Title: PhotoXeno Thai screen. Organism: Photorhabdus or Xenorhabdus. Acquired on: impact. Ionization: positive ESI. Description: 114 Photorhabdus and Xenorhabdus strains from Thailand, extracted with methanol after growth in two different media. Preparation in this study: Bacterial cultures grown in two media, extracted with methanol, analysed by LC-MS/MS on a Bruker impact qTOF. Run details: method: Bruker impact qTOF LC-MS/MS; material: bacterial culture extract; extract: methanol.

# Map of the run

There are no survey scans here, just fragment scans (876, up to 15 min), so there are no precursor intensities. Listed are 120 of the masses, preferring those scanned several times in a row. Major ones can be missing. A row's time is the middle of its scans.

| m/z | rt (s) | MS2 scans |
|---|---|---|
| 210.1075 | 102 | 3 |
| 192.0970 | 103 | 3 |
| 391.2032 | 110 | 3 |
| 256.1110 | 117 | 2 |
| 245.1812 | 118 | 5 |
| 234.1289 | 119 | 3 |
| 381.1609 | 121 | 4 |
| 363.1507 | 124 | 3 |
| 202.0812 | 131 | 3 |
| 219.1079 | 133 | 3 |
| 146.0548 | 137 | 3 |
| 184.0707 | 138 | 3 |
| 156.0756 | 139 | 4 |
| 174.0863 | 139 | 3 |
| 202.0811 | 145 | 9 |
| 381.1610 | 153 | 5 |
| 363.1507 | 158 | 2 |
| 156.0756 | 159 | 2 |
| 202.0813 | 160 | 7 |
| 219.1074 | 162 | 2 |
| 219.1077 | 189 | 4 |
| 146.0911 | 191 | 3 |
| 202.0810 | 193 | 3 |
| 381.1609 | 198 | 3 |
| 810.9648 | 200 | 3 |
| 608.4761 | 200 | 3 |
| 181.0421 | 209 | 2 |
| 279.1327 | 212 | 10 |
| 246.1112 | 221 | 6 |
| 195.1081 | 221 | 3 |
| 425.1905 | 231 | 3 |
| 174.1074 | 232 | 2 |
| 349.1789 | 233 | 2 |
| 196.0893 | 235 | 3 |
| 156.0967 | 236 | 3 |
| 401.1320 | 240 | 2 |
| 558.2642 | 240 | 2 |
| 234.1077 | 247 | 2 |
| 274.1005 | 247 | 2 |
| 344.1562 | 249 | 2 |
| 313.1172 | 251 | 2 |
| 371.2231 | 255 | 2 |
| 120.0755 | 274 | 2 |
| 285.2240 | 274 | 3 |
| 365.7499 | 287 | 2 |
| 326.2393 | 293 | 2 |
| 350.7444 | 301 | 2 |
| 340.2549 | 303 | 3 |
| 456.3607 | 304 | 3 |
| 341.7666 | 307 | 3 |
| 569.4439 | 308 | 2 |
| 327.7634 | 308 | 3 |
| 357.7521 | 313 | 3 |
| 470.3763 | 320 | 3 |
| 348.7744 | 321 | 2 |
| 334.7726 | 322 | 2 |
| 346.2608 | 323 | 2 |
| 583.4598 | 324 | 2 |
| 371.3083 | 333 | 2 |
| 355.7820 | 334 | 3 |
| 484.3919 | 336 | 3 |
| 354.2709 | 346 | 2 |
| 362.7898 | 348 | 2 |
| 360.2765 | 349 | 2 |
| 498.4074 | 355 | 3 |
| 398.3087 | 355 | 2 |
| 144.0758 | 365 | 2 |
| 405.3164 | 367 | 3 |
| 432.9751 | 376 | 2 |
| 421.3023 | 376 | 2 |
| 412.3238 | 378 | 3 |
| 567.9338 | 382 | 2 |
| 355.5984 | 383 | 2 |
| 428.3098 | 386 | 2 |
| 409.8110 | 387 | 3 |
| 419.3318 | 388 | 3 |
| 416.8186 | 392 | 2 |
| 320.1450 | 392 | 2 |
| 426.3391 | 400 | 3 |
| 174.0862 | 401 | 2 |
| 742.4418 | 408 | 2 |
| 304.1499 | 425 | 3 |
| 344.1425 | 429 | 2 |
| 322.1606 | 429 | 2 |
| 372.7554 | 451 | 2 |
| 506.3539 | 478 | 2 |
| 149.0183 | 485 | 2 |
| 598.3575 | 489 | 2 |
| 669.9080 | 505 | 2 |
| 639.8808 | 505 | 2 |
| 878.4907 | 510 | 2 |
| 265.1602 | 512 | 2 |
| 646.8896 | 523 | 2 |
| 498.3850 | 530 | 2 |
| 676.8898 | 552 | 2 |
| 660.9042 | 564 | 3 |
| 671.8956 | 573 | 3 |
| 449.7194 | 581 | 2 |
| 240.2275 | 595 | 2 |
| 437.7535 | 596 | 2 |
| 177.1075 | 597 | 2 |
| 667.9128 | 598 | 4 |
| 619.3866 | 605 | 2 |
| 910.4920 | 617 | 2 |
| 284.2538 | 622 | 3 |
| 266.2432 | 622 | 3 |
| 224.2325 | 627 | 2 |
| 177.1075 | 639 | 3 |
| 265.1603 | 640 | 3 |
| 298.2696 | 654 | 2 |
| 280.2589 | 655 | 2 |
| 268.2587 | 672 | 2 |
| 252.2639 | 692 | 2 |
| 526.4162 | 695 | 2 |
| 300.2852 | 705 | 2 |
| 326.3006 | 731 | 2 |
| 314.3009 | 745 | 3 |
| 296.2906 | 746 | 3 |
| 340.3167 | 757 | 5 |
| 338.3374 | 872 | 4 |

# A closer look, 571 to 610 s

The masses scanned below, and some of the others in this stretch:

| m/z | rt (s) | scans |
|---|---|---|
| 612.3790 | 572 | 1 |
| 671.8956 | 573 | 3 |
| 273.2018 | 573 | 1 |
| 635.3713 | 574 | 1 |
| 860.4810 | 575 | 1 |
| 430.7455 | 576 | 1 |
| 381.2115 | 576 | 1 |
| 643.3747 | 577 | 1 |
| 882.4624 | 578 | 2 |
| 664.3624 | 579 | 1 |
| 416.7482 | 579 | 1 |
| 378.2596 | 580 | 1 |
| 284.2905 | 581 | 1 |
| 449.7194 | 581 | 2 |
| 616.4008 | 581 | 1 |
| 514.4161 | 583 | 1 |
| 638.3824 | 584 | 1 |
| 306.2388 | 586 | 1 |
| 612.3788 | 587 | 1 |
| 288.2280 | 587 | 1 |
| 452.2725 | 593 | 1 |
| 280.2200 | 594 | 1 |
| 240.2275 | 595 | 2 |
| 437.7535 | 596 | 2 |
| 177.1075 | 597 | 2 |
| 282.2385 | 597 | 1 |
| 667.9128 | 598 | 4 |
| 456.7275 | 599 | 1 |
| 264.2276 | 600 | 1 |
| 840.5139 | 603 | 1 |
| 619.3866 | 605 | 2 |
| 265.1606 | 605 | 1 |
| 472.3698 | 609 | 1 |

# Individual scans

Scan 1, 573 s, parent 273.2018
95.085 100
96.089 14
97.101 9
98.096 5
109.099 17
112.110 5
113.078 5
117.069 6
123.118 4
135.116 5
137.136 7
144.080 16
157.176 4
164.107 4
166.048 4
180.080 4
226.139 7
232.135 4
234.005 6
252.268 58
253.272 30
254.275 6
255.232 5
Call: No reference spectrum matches. No formula scored well. Fragments with one fitting formula: 112.110 C7H14N+, 97.101 C7H13+.

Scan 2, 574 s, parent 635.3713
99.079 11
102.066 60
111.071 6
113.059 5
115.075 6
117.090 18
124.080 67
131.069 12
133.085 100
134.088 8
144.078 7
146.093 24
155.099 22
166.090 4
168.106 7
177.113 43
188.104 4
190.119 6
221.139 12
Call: [M+H]+ of C28H58O15; probably HO-PEG14-OH, OCCOCCOCCOCCOCCOCCOCCOCCOCCOCCOCCOCCOCCOCCO or a near isomer. Confidence 0.86. Class: Organooxygen compounds.
Peak formulas, by exact mass: 99.079 C6H11O+; 113.059 C6H9O2+; 115.075 C6H11O2+; 117.090 C6H13O2+; 131.069 C6H11O3+; 133.085 C6H13O3+; 177.113 C8H17O4+; 221.139 C10H21O5+
Possible structures for C28H58O15 [M+H]+ (probability): HO-PEG14-OH, OCCOCCOCCOCCOCCOCCOCCOCCOCCOCCOCCOCCOCCOCCO: 0.26; other: 0.74

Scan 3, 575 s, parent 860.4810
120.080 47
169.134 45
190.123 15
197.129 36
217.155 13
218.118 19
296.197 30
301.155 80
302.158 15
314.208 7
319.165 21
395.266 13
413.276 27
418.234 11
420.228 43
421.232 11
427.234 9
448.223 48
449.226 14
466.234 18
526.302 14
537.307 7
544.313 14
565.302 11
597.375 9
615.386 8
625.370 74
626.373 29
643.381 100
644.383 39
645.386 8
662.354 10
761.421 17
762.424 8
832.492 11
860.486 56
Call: Tentatively xentrivalpeptide A, CC(C)C(NC(=O)Cc1ccccc1)C(=O)NC1C(=O)NC(Cc2ccccc2)C(=O)N2CCCC2C(=O)NC(C(C)C)C(=O)NC(C(C)C)C(=O)NC(C(C)C)C(=O)OC1C or a related isomer (C46H65N7O9, [M+H]+). Confidence 0.60. Class: Peptidomimetics.
Peak formulas, by exact mass: 120.080 C8H10N+; 169.134 C9H17N2O+; 190.123 C12H16NO+; 197.129 C10H17N2O2+; 217.155 C10H21N2O3+; 218.118 C13H16NO2+; 761.421 C41H57N6O8+; 832.492 C45H66N7O8+; 860.486 C46H66N7O9+ precursor
Possible structures for C46H65N7O9 [M+H]+ (probability): xentrivalpeptide A, CC(C)C(NC(=O)Cc1ccccc1)C(=O)NC1C(=O)NC(Cc2ccccc2)C(=O)N2CCCC2C(=O)NC(C(C)C)C(=O)NC(C(C)C)C(=O)NC(C(C)C)C(=O)OC1C: 0.25; other: 0.75

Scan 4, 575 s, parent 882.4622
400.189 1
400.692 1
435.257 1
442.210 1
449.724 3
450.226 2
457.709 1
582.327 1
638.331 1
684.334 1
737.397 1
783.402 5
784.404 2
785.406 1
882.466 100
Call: Comes out with scan 3, and the two masses fit one molecule, C46H65N7O9, as [M+H]+ there and [M+Na]+ here. Tentatively xentrivalpeptide A, CC(C)C(NC(=O)Cc1ccccc1)C(=O)NC1C(=O)NC(Cc2ccccc2)C(=O)N2CCCC2C(=O)NC(C(C)C)C(=O)NC(C(C)C)C(=O)NC(C(C)C)C(=O)OC1C or a related isomer (C46H65N7O9, [M+Na]+). Another ion of the same compound would help confirm this. Confidence 0.54.

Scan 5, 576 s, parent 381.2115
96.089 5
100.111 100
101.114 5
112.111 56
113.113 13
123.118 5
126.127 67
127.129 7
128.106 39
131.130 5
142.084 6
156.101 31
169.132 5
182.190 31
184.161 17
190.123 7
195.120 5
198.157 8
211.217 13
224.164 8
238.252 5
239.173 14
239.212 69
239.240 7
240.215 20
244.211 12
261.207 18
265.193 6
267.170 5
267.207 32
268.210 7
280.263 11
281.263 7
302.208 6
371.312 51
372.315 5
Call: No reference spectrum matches. No formula scored well. Fragments with one fitting formula: 131.130 C5H15N4+, 126.127 C8H16N+, 112.111 C7H14N+, 100.111 C6H14N+.

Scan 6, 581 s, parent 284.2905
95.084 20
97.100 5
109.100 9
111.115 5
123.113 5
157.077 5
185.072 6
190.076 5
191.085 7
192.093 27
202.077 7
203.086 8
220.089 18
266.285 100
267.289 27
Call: C18H38NO+; most likely C18H37NO as [M+H]+. No structure assigned. Confidence 0.73.
Peak formulas, by exact mass: 95.084 C7H11+; 97.100 C7H13+; 109.100 C8H13+; 111.115 C8H15+; 266.285 C18H36N+

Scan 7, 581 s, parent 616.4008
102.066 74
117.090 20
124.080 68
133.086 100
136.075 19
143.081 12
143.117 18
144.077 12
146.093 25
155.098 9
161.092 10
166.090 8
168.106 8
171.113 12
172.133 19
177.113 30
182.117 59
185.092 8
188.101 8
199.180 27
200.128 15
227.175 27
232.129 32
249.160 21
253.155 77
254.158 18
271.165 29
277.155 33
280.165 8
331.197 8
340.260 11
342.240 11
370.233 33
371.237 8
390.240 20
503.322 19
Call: C33H54N5O6+; most likely C33H53N5O6 as [M+H]+. No structure assigned. A better scan would help confirm this. Confidence 0.85.
Peak formulas, by exact mass: 102.066 C3H8N3O+; 117.090 C6H13O2+; 136.075 C8H10NO+; 143.081 C6H11N2O2+; 143.117 C7H15N2O+; 161.092 C6H13N2O3+; 171.113 C8H15N2O2+; 172.133 C9H18NO2+; 182.117 C10H16NO2+; 185.092 C8H13N2O3+; 188.101 C7H14N3O3+; 199.180 C11H23N2O+; 200.128 C10H18NO3+; 390.240 C21H32N3O4+

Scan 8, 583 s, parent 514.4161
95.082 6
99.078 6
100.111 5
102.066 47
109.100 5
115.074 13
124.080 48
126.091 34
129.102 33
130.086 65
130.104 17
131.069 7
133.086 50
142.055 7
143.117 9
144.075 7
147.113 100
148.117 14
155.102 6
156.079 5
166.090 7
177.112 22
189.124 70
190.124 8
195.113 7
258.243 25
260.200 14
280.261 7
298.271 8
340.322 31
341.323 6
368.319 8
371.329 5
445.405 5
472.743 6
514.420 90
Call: C28H56N3O5+; most likely C28H55N3O5 as [M+H]+. No structure assigned. Confidence 0.76.
Peak formulas, by exact mass: 100.111 C6H14N+; 102.066 C3H8N3O+; 109.100 C8H13+; 115.074 C6H11O2+; 126.091 C7H12NO+; 129.102 C6H13N2O+; 130.086 C6H12NO2+; 131.069 C6H11O3+; 143.117 C7H15N2O+; 147.113 C6H15N2O2+; 156.079 C11H10N+; 190.124 C12H16NO+; 195.113 C10H15N2O2+; 258.243 C15H32NO2+; 260.200 C17H26NO+; 280.261 C18H34NO+; 298.271 C18H36NO2+; 340.322 C21H42NO2+; 514.420 C28H56N3O5+ precursor
Possible structures for C28H55N3O5 [M+H]+ (probability): CCCCCCCCCCCCCC(O)CC(=O)NC(C(=O)NC(CCCCN)C(=O)O)C(C)CC (in silico): 0.06; CCCCCCCCCCCCCC(O)CC(=O)NC(CC(C)C)C(=O)NC(CCCCN)C(=O)O (in silico): 0.04; other: 0.90

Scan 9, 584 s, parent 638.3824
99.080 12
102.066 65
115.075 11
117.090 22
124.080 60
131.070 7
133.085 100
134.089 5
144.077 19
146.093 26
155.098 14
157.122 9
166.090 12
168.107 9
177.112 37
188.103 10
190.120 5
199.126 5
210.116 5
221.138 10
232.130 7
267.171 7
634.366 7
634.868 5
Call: Comes out with scan 7, and together they fit one molecule, C33H53N5O6, as [M+H]+ there and [M+Na]+ here. That would make the ion C33H53N5NaO6+.
Peak formulas, by exact mass: 99.080 C6H11O+; 102.066 C3H8N3O+; 115.075 C6H11O2+; 117.090 C6H13O2+; 131.070 C6H11O3+; 157.122 C9H17O2+; 210.116 C5H16N5O4+

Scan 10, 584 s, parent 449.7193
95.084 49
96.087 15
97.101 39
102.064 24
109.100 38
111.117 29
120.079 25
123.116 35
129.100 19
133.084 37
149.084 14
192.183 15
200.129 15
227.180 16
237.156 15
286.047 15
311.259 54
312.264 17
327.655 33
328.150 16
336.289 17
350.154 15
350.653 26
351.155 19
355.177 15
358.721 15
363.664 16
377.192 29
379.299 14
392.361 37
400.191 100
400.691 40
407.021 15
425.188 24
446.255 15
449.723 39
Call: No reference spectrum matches. No formula scored well. Fragments with one fitting formula: 111.117 C8H15+, 102.064 C3H8N3O+, 97.101 C7H13+.

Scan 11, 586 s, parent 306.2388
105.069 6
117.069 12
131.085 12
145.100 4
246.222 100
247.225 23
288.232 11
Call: The ion is C19H32NO2+. Confidence 0.98.
Peak formulas, by exact mass: 105.069 C8H9+; 117.069 C9H9+; 131.085 C10H11+; 145.100 C11H13+; 246.222 C17H28N+; 288.232 C19H30NO+

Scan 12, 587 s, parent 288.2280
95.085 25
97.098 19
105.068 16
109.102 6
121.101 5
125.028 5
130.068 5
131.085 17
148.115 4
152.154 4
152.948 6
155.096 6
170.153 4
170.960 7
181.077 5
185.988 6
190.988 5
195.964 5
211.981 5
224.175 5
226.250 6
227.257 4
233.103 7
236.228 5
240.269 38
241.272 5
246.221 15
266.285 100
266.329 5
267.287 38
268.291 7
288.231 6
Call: Tentative composition C19H30NO+. Another ion of the same compound would help confirm this. Much of the strong signal is not assigned to this ion.

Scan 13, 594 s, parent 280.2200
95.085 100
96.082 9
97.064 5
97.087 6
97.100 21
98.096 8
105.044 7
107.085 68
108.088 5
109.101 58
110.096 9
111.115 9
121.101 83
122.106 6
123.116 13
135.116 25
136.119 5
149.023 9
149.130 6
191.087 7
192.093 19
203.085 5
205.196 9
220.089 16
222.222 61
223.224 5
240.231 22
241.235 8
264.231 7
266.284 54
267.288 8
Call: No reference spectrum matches. No formula scored well. Fragments with one fitting formula: 111.115 C8H15+.

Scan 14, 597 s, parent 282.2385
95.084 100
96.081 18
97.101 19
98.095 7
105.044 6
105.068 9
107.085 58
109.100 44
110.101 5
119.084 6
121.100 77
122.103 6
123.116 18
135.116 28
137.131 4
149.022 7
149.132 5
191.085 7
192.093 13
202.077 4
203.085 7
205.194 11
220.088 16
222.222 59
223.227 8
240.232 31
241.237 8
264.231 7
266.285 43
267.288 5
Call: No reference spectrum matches. Candidate ion formulas, none certain: C17H32NO2+ 0.74. Top candidate: [M+H]+ of C17H31NO2. If C17H32NO2+: peaks explained: 264.231 C17H30NO+, 240.232 C15H30NO+, 222.222 C15H28N+, 205.194 C15H25+, 149.132 C11H17+, 137.131 C10H17+, 135.116 C10H15+, 123.116 C9H15+, 121.100 C9H13+, 119.084 C9H11+, 109.100 C8H13+, 107.085 C8H11+, 105.068 C8H9+, 98.095 C6H12N+, 97.101 C7H13+, 96.081 C6H10N+, 95.084 C7H11+.

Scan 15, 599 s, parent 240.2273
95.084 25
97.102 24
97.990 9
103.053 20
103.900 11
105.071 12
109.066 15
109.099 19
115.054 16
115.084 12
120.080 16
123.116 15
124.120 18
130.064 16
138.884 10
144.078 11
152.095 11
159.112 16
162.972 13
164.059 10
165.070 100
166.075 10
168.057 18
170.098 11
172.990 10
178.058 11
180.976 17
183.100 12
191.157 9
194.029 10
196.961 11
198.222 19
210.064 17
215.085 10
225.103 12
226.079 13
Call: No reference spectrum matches. No formula scored well.

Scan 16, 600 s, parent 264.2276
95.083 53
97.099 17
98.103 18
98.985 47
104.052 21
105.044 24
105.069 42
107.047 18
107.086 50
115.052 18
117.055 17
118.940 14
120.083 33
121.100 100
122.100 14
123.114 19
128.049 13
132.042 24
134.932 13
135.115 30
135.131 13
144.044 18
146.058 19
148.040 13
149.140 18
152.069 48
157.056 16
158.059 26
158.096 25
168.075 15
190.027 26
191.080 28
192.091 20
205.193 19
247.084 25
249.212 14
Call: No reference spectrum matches. Candidate ion formulas, none certain: C17H30NO+ 0.14.

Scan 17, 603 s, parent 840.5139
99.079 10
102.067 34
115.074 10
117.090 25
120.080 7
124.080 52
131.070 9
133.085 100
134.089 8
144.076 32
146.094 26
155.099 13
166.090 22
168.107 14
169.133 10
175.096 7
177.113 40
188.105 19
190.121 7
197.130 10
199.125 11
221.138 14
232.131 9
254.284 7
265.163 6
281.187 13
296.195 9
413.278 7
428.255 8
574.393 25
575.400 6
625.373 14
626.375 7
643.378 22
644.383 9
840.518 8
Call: Tentatively Xentrivalpeptide G, CCCCCC(=O)NC(C(=O)NC1C(=O)NC(Cc2ccccc2)C(=O)N2CCCC2C(=O)NC(C(C)C)C(=O)NC(C(C)C)C(=O)NC(C(C)C)C(=O)OC1C)C(C)C or a related isomer (C44H69N7O9, [M+H]+). Confidence 0.51. Class: Peptidomimetics. A better scan would help confirm this.
Peak formulas, by exact mass: 102.067 C3H8N3O+; 115.074 C6H11O2+; 117.090 C6H13O2+; 120.080 C8H10N+; 131.070 C6H11O3+; 169.133 C9H17N2O+; 188.105 C12H14NO+; 190.121 C12H16NO+; 254.284 C17H36N+; 296.195 C15H26N3O3+; 840.518 C44H70N7O9+ precursor
Possible structures for C44H69N7O9 [M+H]+ (probability): Xentrivalpeptide G, CCCCCC(=O)NC(C(=O)NC1C(=O)NC(Cc2ccccc2)C(=O)N2CCCC2C(=O)NC(C(C)C)C(=O)NC(C(C)C)C(=O)NC(C(C)C)C(=O)OC1C)C(C)C: 0.21; CC(C)C(NC(=O)CC(C)(C)C)C(=O)NC1C(=O)NC(Cc2ccccc2)C(=O)N2CCCC2C(=O)NC(C(C)C)C(=O)NC(C(C)C)C(=O)NC(C(C)C)C(=O)OC1C: 0.09; other: 0.70

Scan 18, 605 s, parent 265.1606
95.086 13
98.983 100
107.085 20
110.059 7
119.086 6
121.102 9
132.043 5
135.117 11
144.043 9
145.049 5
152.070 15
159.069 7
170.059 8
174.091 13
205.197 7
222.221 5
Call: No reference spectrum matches. No formula scored well. Fragments with one fitting formula: 135.117 C10H15+, 121.102 C9H13+, 95.086 C7H11+.

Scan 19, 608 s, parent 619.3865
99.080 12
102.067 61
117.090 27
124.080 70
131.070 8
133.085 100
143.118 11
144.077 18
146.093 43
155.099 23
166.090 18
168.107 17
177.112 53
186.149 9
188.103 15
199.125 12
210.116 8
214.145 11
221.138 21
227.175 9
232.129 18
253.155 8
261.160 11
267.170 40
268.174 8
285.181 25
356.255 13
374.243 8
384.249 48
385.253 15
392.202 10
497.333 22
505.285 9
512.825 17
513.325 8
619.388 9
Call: Tentative composition C28H59O14+. Confidence 0.56.
Peak formulas, by exact mass: 99.080 C6H11O+; 117.090 C6H13O2+; 131.070 C6H11O3+; 133.085 C6H13O3+; 177.112 C8H17O4+; 221.138 C10H21O5+; 253.155 C18H21O+; 261.160 C20H21+; 267.170 C19H23O+; 285.181 C19H25O2+; 497.333 C24H49O10+; 505.285 C21H45O13+; 513.325 C24H49O11+; 619.388 C28H59O14+ precursor

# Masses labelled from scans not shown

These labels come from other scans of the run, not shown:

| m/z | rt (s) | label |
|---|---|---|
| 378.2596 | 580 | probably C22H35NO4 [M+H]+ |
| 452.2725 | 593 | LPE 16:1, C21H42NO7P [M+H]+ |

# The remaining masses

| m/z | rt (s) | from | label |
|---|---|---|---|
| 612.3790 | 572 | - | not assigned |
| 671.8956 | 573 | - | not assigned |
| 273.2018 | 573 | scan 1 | not assigned |
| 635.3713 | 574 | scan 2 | likely HO-PEG14-OH or an isomer, C28H58O15 [M+H]+, usually a lab contaminant |
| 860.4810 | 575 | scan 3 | tentatively xentrivalpeptide A or an isomer, C46H65N7O9 [M+H]+ |
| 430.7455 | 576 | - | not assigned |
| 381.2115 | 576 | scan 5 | not assigned |
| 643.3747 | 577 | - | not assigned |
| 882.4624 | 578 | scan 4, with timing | probably [M+Na]+ of the molecule that gives 860.4810 (tentatively xentrivalpeptide A or an isomer) |
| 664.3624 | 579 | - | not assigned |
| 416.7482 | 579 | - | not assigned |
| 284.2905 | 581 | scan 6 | probably C18H37NO [M+H]+ |
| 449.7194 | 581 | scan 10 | not assigned |
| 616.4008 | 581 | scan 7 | probably C33H53N5O6 [M+H]+ |
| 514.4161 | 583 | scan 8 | probably C28H55N3O5 [M+H]+ |
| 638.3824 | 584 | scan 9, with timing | probably [M+Na]+ of the molecule that gives 616.4008 (C33H53N5O6) |
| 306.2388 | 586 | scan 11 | C19H32NO2+ |
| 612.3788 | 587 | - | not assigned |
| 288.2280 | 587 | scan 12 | tentatively C19H30NO+ (the spectrum may be mixed) |
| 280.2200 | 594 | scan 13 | not assigned |
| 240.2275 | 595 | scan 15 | not assigned |
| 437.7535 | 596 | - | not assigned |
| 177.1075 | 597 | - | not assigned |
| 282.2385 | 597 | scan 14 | not assigned |
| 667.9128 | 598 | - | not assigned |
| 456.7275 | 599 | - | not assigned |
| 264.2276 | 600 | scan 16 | not assigned |
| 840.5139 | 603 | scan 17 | tentatively Xentrivalpeptide G or an isomer, C44H69N7O9 [M+H]+ |
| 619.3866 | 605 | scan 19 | tentatively C28H59O14+ |
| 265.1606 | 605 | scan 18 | not assigned |
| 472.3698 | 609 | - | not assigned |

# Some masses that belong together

- At 575 s, 2 masses probably come from one molecule, tentatively xentrivalpeptide A or an isomer (C46H65N7O9): 860.4810 [M+H]+ and 882.4624 [M+Na]+.
- At 581 s, 2 masses probably come from one molecule, C33H53N5O6: 616.4008 [M+H]+ and 638.3824 [M+Na]+.